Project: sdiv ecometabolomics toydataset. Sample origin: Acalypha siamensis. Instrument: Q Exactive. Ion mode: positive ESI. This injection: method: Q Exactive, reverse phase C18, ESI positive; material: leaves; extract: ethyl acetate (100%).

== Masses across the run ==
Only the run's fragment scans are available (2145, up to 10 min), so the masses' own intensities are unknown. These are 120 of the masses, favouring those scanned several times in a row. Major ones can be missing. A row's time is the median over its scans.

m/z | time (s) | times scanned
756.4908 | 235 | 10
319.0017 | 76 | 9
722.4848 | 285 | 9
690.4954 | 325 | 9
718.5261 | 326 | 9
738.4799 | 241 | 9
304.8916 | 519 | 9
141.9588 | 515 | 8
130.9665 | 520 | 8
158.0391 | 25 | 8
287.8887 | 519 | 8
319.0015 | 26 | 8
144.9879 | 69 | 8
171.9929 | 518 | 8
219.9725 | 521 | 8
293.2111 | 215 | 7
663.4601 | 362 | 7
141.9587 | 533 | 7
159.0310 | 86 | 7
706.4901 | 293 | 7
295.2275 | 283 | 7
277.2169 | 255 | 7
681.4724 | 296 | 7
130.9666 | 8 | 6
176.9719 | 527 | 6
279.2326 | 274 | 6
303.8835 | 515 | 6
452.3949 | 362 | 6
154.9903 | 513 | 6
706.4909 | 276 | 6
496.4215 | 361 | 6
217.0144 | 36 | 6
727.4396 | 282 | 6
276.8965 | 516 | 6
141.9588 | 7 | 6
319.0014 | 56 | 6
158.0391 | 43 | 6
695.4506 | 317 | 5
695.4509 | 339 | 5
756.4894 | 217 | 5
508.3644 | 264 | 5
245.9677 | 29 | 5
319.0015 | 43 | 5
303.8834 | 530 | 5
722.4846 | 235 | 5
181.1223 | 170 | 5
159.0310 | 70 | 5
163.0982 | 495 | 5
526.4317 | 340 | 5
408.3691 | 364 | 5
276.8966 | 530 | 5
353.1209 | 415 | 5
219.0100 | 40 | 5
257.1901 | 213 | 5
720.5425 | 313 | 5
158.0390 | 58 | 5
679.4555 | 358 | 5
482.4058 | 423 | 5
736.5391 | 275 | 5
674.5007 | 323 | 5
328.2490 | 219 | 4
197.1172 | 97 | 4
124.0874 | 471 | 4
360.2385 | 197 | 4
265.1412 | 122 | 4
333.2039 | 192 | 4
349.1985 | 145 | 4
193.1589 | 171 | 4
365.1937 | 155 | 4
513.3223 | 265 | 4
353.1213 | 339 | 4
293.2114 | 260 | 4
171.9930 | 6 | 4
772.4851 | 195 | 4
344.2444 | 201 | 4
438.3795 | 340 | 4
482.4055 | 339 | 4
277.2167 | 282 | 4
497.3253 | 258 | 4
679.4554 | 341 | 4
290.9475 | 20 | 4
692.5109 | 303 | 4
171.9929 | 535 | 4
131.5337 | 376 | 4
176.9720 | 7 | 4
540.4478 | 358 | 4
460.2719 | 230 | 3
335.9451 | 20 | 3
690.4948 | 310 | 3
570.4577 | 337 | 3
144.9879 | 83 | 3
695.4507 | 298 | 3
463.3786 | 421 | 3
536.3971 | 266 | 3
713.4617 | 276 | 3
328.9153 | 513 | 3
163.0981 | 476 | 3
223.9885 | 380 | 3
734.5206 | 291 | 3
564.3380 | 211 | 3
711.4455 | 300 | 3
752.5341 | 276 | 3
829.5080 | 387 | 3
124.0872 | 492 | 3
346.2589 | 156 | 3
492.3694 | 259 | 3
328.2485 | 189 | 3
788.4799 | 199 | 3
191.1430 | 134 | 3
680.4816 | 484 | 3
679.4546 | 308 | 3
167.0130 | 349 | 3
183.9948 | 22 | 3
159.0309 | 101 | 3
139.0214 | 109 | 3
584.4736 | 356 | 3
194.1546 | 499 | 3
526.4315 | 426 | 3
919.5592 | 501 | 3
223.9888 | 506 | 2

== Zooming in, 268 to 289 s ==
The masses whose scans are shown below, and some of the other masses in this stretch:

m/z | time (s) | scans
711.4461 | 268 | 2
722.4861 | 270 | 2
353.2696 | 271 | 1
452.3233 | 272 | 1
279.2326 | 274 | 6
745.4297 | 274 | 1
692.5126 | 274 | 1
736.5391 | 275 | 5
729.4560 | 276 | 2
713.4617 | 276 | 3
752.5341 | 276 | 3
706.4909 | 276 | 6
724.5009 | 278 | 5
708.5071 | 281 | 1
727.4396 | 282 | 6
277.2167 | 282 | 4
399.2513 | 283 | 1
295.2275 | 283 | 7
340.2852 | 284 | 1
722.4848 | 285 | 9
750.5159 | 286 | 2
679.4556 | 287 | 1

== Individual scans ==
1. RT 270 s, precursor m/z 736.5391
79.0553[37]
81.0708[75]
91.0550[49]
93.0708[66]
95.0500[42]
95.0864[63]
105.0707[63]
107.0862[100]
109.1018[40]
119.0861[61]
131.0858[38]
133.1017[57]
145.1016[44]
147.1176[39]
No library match. Ranked ion formulas (unconfirmed): C42H74NO9+ 0.30. Small ions: 147.1176 C11H15+, 145.1016 C11H13+, 133.1017 C10H13+, 131.0858 C10H11+, 119.0861 C9H11+, 109.1018 C8H13+, 107.0862 C8H11+, 105.0707 C8H9+, 95.0864 C7H11+, 95.0500 C6H7O+, 93.0708 C7H9+, 91.0550 C7H7+, 81.0708 C6H9+, 79.0553 C6H7+. Possible markers: 91.0550 (benzyl or tropylium).

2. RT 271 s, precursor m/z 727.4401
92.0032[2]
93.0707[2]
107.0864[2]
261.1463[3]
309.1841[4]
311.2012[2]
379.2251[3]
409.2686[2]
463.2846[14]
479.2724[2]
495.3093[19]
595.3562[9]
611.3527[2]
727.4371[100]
Ion C40H64NaO10+, likely [M+Na]+ of C40H64O10; structure open. This ion alone may not settle the call. Confidence 0.72.
Assigned peaks:
93.0707 C7H9+
107.0864 C8H11+
261.1463 C14H22NaO3+
309.1841 C19H26NaO2+
311.2012 C21H27O2+
379.2251 C23H32NaO3+
463.2846 C28H40NaO4+
727.4371 C40H64NaO10+ precursor

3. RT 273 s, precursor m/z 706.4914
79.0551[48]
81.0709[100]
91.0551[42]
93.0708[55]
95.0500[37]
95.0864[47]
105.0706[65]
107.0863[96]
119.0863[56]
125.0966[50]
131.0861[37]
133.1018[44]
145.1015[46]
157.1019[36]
Ion C40H68NO9+, likely [M+NH4]+ of C40H64O9; structure open. Confidence 0.77.
Assigned peaks:
79.0551 C6H7+
81.0709 C6H9+
91.0551 C7H7+
93.0708 C7H9+
95.0500 C6H7O+
95.0864 C7H11+
105.0706 C8H9+
107.0863 C8H11+
119.0863 C9H11+
125.0966 C8H13O+
131.0861 C10H11+
133.1018 C10H13+
145.1015 C11H13+
157.1019 C12H13+

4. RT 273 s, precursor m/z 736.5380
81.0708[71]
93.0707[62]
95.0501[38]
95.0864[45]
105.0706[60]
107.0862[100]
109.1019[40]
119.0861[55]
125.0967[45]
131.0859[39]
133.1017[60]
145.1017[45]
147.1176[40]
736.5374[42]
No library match. Ranked ion formulas (unconfirmed): C42H74NO9+ 0.65. Top candidate: [M+H]+ of C42H73NO9. Assuming C42H74NO9+: peaks explained: 147.1176 C11H15+, 145.1017 C11H13+, 133.1017 C10H13+, 131.0859 C10H11+, 125.0967 C8H13O+, 119.0861 C9H11+, 109.1019 C8H13+, 107.0862 C8H11+, 105.0706 C8H9+, 95.0864 C7H11+, 95.0501 C6H7O+, 93.0707 C7H9+, 81.0708 C6H9+.

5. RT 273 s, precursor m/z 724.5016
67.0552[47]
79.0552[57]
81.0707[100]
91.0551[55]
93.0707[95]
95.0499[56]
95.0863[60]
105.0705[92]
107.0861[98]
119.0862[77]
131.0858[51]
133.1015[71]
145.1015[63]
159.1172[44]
Ion C40H70NO10+, likely [M+NH4]+ of C40H66O10; structure open. Confidence 0.81.
Assigned peaks:
67.0552 C5H7+
79.0552 C6H7+
81.0707 C6H9+
91.0551 C7H7+
93.0707 C7H9+
95.0499 C6H7O+
95.0863 C7H11+
105.0705 C8H9+
107.0861 C8H11+
119.0862 C9H11+
131.0858 C10H11+
133.1015 C10H13+
145.1015 C11H13+
159.1172 C12H15+

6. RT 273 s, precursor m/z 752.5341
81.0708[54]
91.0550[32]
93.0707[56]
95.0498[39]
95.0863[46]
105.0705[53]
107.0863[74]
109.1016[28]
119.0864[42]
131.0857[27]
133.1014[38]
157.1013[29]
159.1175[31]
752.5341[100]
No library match. Ranked ion formulas (unconfirmed): C42H74NO10+ 0.27. Small ions: 159.1175 C12H15+, 157.1013 C12H13+, 133.1014 C10H13+, 131.0857 C10H11+, 119.0864 C9H11+, 109.1016 C8H13+, 107.0863 C8H11+, 105.0705 C8H9+, 95.0863 C7H11+, 95.0498 C6H7O+, 93.0707 C7H9+, 91.0550 C7H7+, 81.0708 C6H9+. Possible markers: 91.0550 (benzyl or tropylium).

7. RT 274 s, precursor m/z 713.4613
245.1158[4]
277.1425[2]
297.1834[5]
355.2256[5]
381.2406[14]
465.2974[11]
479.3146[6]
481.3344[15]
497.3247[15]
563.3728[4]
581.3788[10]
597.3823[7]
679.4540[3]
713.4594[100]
Tentative composition C40H66NaO9+. Confidence 0.51.
Assigned peaks:
245.1158 C13H18NaO3+
277.1425 C14H22NaO4+
297.1834 C18H26NaO2+
355.2256 C21H32NaO3+
381.2406 C23H34NaO3+
465.2974 C28H42NaO4+
479.3146 C29H44NaO4+
481.3344 C31H45O4+
497.3247 C29H46NaO5+
563.3728 C34H52NaO5+
713.4594 C40H66NaO9+ precursor

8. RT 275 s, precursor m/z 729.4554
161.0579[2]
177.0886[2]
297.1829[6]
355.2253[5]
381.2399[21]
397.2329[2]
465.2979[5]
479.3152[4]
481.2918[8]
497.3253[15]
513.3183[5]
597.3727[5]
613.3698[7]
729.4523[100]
Ion C40H66NaO10+, likely [M+Na]+ of C40H66O10; structure open. This ion alone may not settle the call. Confidence 0.75.
Assigned peaks:
161.0579 C8H10NaO2+
177.0886 C9H14NaO2+
297.1829 C18H26NaO2+
355.2253 C21H32NaO3+
381.2399 C23H34NaO3+
465.2979 C28H42NaO4+
479.3152 C29H44NaO4+
481.2918 C28H42NaO5+
513.3183 C29H46NaO6+
613.3698 C34H54NaO8+
729.4523 C40H66NaO10+ precursor

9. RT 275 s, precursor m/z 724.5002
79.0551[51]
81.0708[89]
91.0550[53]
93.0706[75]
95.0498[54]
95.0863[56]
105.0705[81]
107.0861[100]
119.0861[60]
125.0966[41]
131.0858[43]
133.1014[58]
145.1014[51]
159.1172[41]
Ion C40H70NO10+, likely [M+NH4]+ of C40H66O10; structure open. Confidence 0.81.
Assigned peaks:
79.0551 C6H7+
81.0708 C6H9+
91.0550 C7H7+
93.0706 C7H9+
95.0498 C6H7O+
95.0863 C7H11+
105.0705 C8H9+
107.0861 C8H11+
119.0861 C9H11+
125.0966 C8H13O+
131.0858 C10H11+
133.1014 C10H13+
145.1014 C11H13+
159.1172 C12H15+

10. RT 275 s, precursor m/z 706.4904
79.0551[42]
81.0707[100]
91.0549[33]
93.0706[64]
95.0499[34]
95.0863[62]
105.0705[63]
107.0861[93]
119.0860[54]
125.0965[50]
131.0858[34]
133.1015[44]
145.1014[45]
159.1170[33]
Ion C40H68NO9+, likely [M+NH4]+ of C40H64O9; structure open. Confidence 0.77.
Assigned peaks:
79.0551 C6H7+
81.0707 C6H9+
91.0549 C7H7+
93.0706 C7H9+
95.0499 C6H7O+
95.0863 C7H11+
105.0705 C8H9+
107.0861 C8H11+
119.0860 C9H11+
125.0965 C8H13O+
131.0858 C10H11+
133.1015 C10H13+
145.1014 C11H13+
159.1170 C12H15+

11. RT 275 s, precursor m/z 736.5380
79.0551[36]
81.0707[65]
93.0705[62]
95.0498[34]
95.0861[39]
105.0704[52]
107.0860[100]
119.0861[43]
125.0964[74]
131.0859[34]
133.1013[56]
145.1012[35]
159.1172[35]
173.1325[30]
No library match. Ranked ion formulas (unconfirmed): C42H74NO9+ 0.64. Top candidate: [M+H]+ of C42H73NO9. Assuming C42H74NO9+: assigned product ions: 173.1325 C13H17+, 159.1172 C12H15+, 145.1012 C11H13+, 133.1013 C10H13+, 131.0859 C10H11+, 125.0964 C8H13O+, 119.0861 C9H11+, 107.0860 C8H11+, 105.0704 C8H9+, 95.0861 C7H11+, 95.0498 C6H7O+, 93.0705 C7H9+, 81.0707 C6H9+, 79.0551 C6H7+.

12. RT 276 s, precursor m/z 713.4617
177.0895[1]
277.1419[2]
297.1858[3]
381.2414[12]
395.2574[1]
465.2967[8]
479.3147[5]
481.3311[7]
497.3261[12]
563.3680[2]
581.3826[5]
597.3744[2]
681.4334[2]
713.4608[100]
Tentative composition C40H66NaO9+. Confidence 0.51.
Assigned peaks:
177.0895 C9H14NaO2+
277.1419 C14H22NaO4+
297.1858 C20H25O2+
381.2414 C23H34NaO3+
465.2967 C28H42NaO4+
479.3147 C29H44NaO4+
581.3826 C34H54NaO6+
681.4334 C39H62NaO8+
713.4608 C40H66NaO9+ precursor

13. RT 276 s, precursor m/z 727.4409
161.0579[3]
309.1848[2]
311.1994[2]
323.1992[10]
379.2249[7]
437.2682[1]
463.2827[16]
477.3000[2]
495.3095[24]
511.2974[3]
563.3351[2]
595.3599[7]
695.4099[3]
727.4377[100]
Tentative composition C40H64NaO10+. Confidence 0.64.
Assigned peaks:
161.0579 C8H10NaO2+
311.1994 C19H28NaO2+
323.1992 C20H28NaO2+
379.2249 C23H32NaO3+
463.2827 C28H40NaO4+
477.3000 C29H42NaO4+
563.3351 C33H48NaO6+
595.3599 C34H52NaO7+
727.4377 C40H64NaO10+ precursor

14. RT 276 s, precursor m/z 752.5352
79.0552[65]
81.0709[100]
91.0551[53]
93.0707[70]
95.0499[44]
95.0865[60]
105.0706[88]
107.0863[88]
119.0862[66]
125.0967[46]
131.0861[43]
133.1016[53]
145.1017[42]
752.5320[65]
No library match. Ranked ion formulas (unconfirmed): C42H74NO10+ 0.13. Small ions: 145.1017 C11H13+, 133.1016 C10H13+, 131.0861 C10H11+, 125.0967 C8H13O+, 119.0862 C9H11+, 107.0863 C8H11+, 105.0706 C8H9+, 95.0865 C7H11+, 95.0499 C6H7O+, 93.0707 C7H9+, 91.0551 C7H7+, 81.0709 C6H9+, 79.0552 C6H7+. Possible markers: 91.0551 (benzyl or tropylium).

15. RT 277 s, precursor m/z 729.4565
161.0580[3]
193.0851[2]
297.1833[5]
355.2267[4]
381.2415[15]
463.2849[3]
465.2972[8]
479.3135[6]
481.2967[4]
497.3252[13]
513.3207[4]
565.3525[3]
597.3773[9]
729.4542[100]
Ion C40H66NaO10+, likely [M+Na]+ of C40H66O10; structure open. This ion alone may not settle the call. Confidence 0.75.
Assigned peaks:
161.0580 C8H10NaO2+
193.0851 C9H14NaO3+
297.1833 C18H26NaO2+
463.2849 C28H40NaO4+
465.2972 C28H42NaO4+
479.3135 C29H44NaO4+
481.2967 C28H42NaO5+
565.3525 C33H50NaO6+
597.3773 C34H54NaO7+
729.4542 C40H66NaO10+ precursor

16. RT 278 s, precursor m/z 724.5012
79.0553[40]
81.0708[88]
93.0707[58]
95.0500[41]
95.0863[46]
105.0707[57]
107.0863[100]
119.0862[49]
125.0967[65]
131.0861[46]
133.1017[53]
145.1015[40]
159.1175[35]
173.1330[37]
Ion C40H70NO10+, likely [M+NH4]+ of C40H66O10; structure open. Confidence 0.81.
Assigned peaks:
79.0553 C6H7+
81.0708 C6H9+
93.0707 C7H9+
95.0500 C6H7O+
95.0863 C7H11+
105.0707 C8H9+
107.0863 C8H11+
119.0862 C9H11+
125.0967 C8H13O+
131.0861 C10H11+
133.1017 C10H13+
145.1015 C11H13+
159.1175 C12H15+
173.1330 C13H17+

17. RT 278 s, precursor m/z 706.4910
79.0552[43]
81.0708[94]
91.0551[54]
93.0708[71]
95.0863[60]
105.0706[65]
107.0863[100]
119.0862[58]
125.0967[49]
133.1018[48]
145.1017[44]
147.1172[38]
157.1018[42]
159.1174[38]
Ion C40H68NO9+, likely [M+NH4]+ of C40H64O9; structure open. Confidence 0.77.
Assigned peaks:
79.0552 C6H7+
81.0708 C6H9+
91.0551 C7H7+
93.0708 C7H9+
95.0863 C7H11+
105.0706 C8H9+
107.0863 C8H11+
119.0862 C9H11+
125.0967 C8H13O+
133.1018 C10H13+
145.1017 C11H13+
147.1172 C11H15+
157.1018 C12H13+
159.1174 C12H15+

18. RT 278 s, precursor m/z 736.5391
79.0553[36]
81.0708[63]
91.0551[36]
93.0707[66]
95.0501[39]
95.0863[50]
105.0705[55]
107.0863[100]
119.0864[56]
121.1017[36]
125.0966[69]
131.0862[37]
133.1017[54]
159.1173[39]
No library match. Ranked ion formulas (unconfirmed): C42H74NO9+ 0.30. Small ions: 159.1173 C12H15+, 133.1017 C10H13+, 131.0862 C10H11+, 125.0966 C8H13O+, 121.1017 C9H13+, 119.0864 C9H11+, 107.0863 C8H11+, 105.0705 C8H9+, 95.0863 C7H11+, 95.0501 C6H7O+, 93.0707 C7H9+, 91.0551 C7H7+, 81.0708 C6H9+, 79.0553 C6H7+. Possible markers: 91.0551 (benzyl or tropylium).

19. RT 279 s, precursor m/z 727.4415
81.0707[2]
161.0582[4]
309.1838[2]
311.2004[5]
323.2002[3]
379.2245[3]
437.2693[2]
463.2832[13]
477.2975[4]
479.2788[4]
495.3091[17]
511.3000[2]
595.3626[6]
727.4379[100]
Tentative composition C40H64NaO10+. Confidence 0.64.
Assigned peaks:
81.0707 C6H9+
161.0582 C8H10NaO2+
309.1838 C19H26NaO2+
379.2245 C23H32NaO3+
463.2832 C28H40NaO4+
477.2975 C29H42NaO4+
479.2788 C28H40NaO5+
495.3091 C29H44NaO5+
595.3626 C34H52NaO7+
727.4379 C40H64NaO10+ precursor

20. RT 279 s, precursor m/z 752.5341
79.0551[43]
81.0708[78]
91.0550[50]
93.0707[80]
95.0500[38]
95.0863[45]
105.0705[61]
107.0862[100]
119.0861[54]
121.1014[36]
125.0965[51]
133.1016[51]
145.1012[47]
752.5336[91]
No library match. Ranked ion formulas (unconfirmed): C42H74NO10+ 0.26. Small ions: 145.1012 C11H13+, 133.1016 C10H13+, 121.1014 C9H13+, 119.0861 C9H11+, 107.0862 C8H11+, 105.0705 C8H9+, 95.0863 C7H11+, 95.0500 C6H7O+, 93.0707 C7H9+, 91.0550 C7H7+, 81.0708 C6H9+, 79.0551 C6H7+. Possible markers: 91.0550 (benzyl or tropylium).

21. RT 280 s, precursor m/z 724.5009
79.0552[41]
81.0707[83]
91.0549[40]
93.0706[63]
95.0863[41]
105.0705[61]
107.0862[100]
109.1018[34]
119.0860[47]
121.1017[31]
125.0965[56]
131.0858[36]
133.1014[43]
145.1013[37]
Ion C40H70NO10+, likely [M+NH4]+ of C40H66O10; structure open. Confidence 0.81.
Assigned peaks:
79.0552 C6H7+
81.0707 C6H9+
91.0549 C7H7+
93.0706 C7H9+
95.0863 C7H11+
105.0705 C8H9+
107.0862 C8H11+
109.1018 C8H13+
119.0860 C9H11+
121.1017 C9H13+
125.0965 C8H13O+
131.0858 C10H11+
133.1014 C10H13+
145.1013 C11H13+

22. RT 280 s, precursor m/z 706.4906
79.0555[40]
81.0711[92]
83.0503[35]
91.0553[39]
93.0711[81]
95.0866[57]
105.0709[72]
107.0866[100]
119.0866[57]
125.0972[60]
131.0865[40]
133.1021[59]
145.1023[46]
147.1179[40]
Ion C40H68NO9+, likely [M+NH4]+ of C40H64O9; structure open. Confidence 0.77.
Assigned peaks:
79.0555 C6H7+
81.0711 C6H9+
83.0503 C5H7O+
91.0553 C7H7+
93.0711 C7H9+
95.0866 C7H11+
105.0709 C8H9+
107.0866 C8H11+
119.0866 C9H11+
125.0972 C8H13O+
131.0865 C10H11+
133.1021 C10H13+
145.1023 C11H13+
147.1179 C11H15+

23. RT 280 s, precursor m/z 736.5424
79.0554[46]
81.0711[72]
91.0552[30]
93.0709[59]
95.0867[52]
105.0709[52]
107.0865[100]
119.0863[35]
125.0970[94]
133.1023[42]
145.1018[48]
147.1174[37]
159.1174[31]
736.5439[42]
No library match. No formula scored well. Small ions: 159.1174 C12H15+, 147.1174 C11H15+, 145.1018 C11H13+, 133.1023 C10H13+, 125.0970 C8H13O+, 119.0863 C9H11+, 107.0865 C8H11+, 105.0709 C8H9+, 95.0867 C7H11+, 93.0709 C7H9+, 91.0552 C7H7+, 81.0711 C6H9+, 79.0554 C6H7+. Possible markers: 91.0552 (benzyl or tropylium).

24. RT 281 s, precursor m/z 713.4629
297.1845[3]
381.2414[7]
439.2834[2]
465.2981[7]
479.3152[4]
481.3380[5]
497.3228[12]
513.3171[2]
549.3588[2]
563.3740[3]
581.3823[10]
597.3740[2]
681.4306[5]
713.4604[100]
Ion C40H66NaO9+, likely [M+Na]+ of C40H66O9; structure open. This ion alone may not settle the call. Confidence 0.72.
Assigned peaks:
465.2981 C28H42NaO4+
479.3152 C29H44NaO4+
481.3380 C24H49O9+
497.3228 C29H46NaO5+
549.3588 C33H50NaO5+
563.3740 C34H52NaO5+
581.3823 C34H54NaO6+
713.4604 C40H66NaO9+ precursor

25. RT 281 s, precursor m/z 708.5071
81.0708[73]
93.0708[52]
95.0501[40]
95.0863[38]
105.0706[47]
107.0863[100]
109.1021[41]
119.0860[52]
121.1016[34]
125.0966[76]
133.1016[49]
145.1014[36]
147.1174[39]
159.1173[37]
Ion C40H70NO9+, likely [M+NH4]+ of C40H66O9; structure open. Confidence 0.78.
Assigned peaks:
81.0708 C6H9+
93.0708 C7H9+
95.0501 C6H7O+
95.0863 C7H11+
105.0706 C8H9+
107.0863 C8H11+
109.1021 C8H13+
119.0860 C9H11+
121.1016 C9H13+
125.0966 C8H13O+
133.1016 C10H13+
145.1014 C11H13+
147.1174 C11H15+
159.1173 C12H15+

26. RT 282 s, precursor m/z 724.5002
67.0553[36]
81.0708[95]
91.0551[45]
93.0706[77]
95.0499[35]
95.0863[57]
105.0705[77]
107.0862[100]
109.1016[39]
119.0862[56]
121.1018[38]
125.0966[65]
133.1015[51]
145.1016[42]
Ion C40H70NO10+, likely [M+NH4]+ of C40H66O10; structure open. Confidence 0.81.
Assigned peaks:
67.0553 C5H7+
81.0708 C6H9+
91.0551 C7H7+
93.0706 C7H9+
95.0499 C6H7O+
95.0863 C7H11+
105.0705 C8H9+
107.0862 C8H11+
109.1016 C8H13+
119.0862 C9H11+
121.1018 C9H13+
125.0966 C8H13O+
133.1015 C10H13+
145.1016 C11H13+

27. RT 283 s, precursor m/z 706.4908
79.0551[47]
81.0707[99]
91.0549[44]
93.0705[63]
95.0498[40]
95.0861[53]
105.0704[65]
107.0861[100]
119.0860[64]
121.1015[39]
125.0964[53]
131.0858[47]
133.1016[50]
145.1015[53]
Ion C40H68NO9+, likely [M+NH4]+ of C40H64O9; structure open. Confidence 0.77.
Assigned peaks:
79.0551 C6H7+
81.0707 C6H9+
91.0549 C7H7+
93.0705 C7H9+
95.0498 C6H7O+
95.0861 C7H11+
105.0704 C8H9+
107.0861 C8H11+
119.0860 C9H11+
121.1015 C9H13+
125.0964 C8H13O+
131.0858 C10H11+
133.1016 C10H13+
145.1015 C11H13+

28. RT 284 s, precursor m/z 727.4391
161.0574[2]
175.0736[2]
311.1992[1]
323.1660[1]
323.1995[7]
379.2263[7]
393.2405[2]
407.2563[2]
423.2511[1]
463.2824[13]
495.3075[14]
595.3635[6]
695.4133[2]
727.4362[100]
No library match. Ranked ion formulas (unconfirmed): C40H64NaO10+ 0.16. Neutral losses: CH4O to 695.4133.

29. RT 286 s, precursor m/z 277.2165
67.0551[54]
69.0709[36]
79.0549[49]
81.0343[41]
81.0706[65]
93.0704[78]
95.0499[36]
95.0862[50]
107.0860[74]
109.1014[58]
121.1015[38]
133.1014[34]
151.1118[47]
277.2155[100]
The ion is C18H29O2+. Confidence 1.00.
Assigned peaks:
67.0551 C5H7+
69.0709 C5H9+
79.0549 C6H7+
81.0343 C5H5O+
81.0706 C6H9+
93.0704 C7H9+
95.0499 C6H7O+
95.0862 C7H11+
107.0860 C8H11+
109.1014 C8H13+
121.1015 C9H13+
133.1014 C10H13+
151.1118 C10H15O+
277.2155 C18H29O2+ precursor

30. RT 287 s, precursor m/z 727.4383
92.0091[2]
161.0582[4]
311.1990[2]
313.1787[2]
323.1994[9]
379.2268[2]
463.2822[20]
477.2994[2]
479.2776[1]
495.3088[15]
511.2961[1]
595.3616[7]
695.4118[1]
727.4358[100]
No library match. Ranked ion formulas (unconfirmed): C40H64NaO10+ 0.09.

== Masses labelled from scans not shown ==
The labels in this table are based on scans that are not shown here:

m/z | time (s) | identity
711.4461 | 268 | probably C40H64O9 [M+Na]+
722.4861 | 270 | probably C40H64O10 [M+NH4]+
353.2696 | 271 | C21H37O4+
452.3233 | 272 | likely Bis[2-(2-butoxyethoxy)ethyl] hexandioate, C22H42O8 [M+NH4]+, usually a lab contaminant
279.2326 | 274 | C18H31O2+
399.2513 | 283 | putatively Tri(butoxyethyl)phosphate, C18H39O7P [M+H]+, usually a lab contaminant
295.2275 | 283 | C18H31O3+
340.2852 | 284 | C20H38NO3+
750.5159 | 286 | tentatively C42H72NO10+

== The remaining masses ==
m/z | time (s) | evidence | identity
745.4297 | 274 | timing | probably [M+K]+ of the molecule that gives 729.4560 (C40H66O10)
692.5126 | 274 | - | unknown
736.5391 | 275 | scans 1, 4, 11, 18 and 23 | unknown
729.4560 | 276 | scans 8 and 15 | probably C40H66O10 [M+Na]+
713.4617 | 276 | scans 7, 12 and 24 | probably C40H66O9 [M+Na]+
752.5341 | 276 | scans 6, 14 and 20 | unknown
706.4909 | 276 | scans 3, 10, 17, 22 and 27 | probably C40H64O9 [M+NH4]+
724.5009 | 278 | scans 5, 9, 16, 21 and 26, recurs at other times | probably C40H66O10 [M+NH4]+ (perhaps background, or a peak's tail)
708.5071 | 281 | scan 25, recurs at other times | probably C40H66O9 [M+NH4]+ (perhaps background, or a peak's tail)
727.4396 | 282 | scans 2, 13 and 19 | probably C40H64O10 [M+Na]+
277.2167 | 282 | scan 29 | C18H29O2+
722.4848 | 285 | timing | probably [M+NH4]+ of the molecule that gives 727.4396 (C40H64O10)
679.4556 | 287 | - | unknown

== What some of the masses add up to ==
- At 276 s, 2 masses probably come from one molecule, C40H66O10: 729.4560 [M+Na]+ and 745.4297 [M+K]+.
- At 282 s, 2 masses probably come from one molecule, C40H64O10: 727.4396 [M+Na]+ and 722.4848 [M+NH4]+.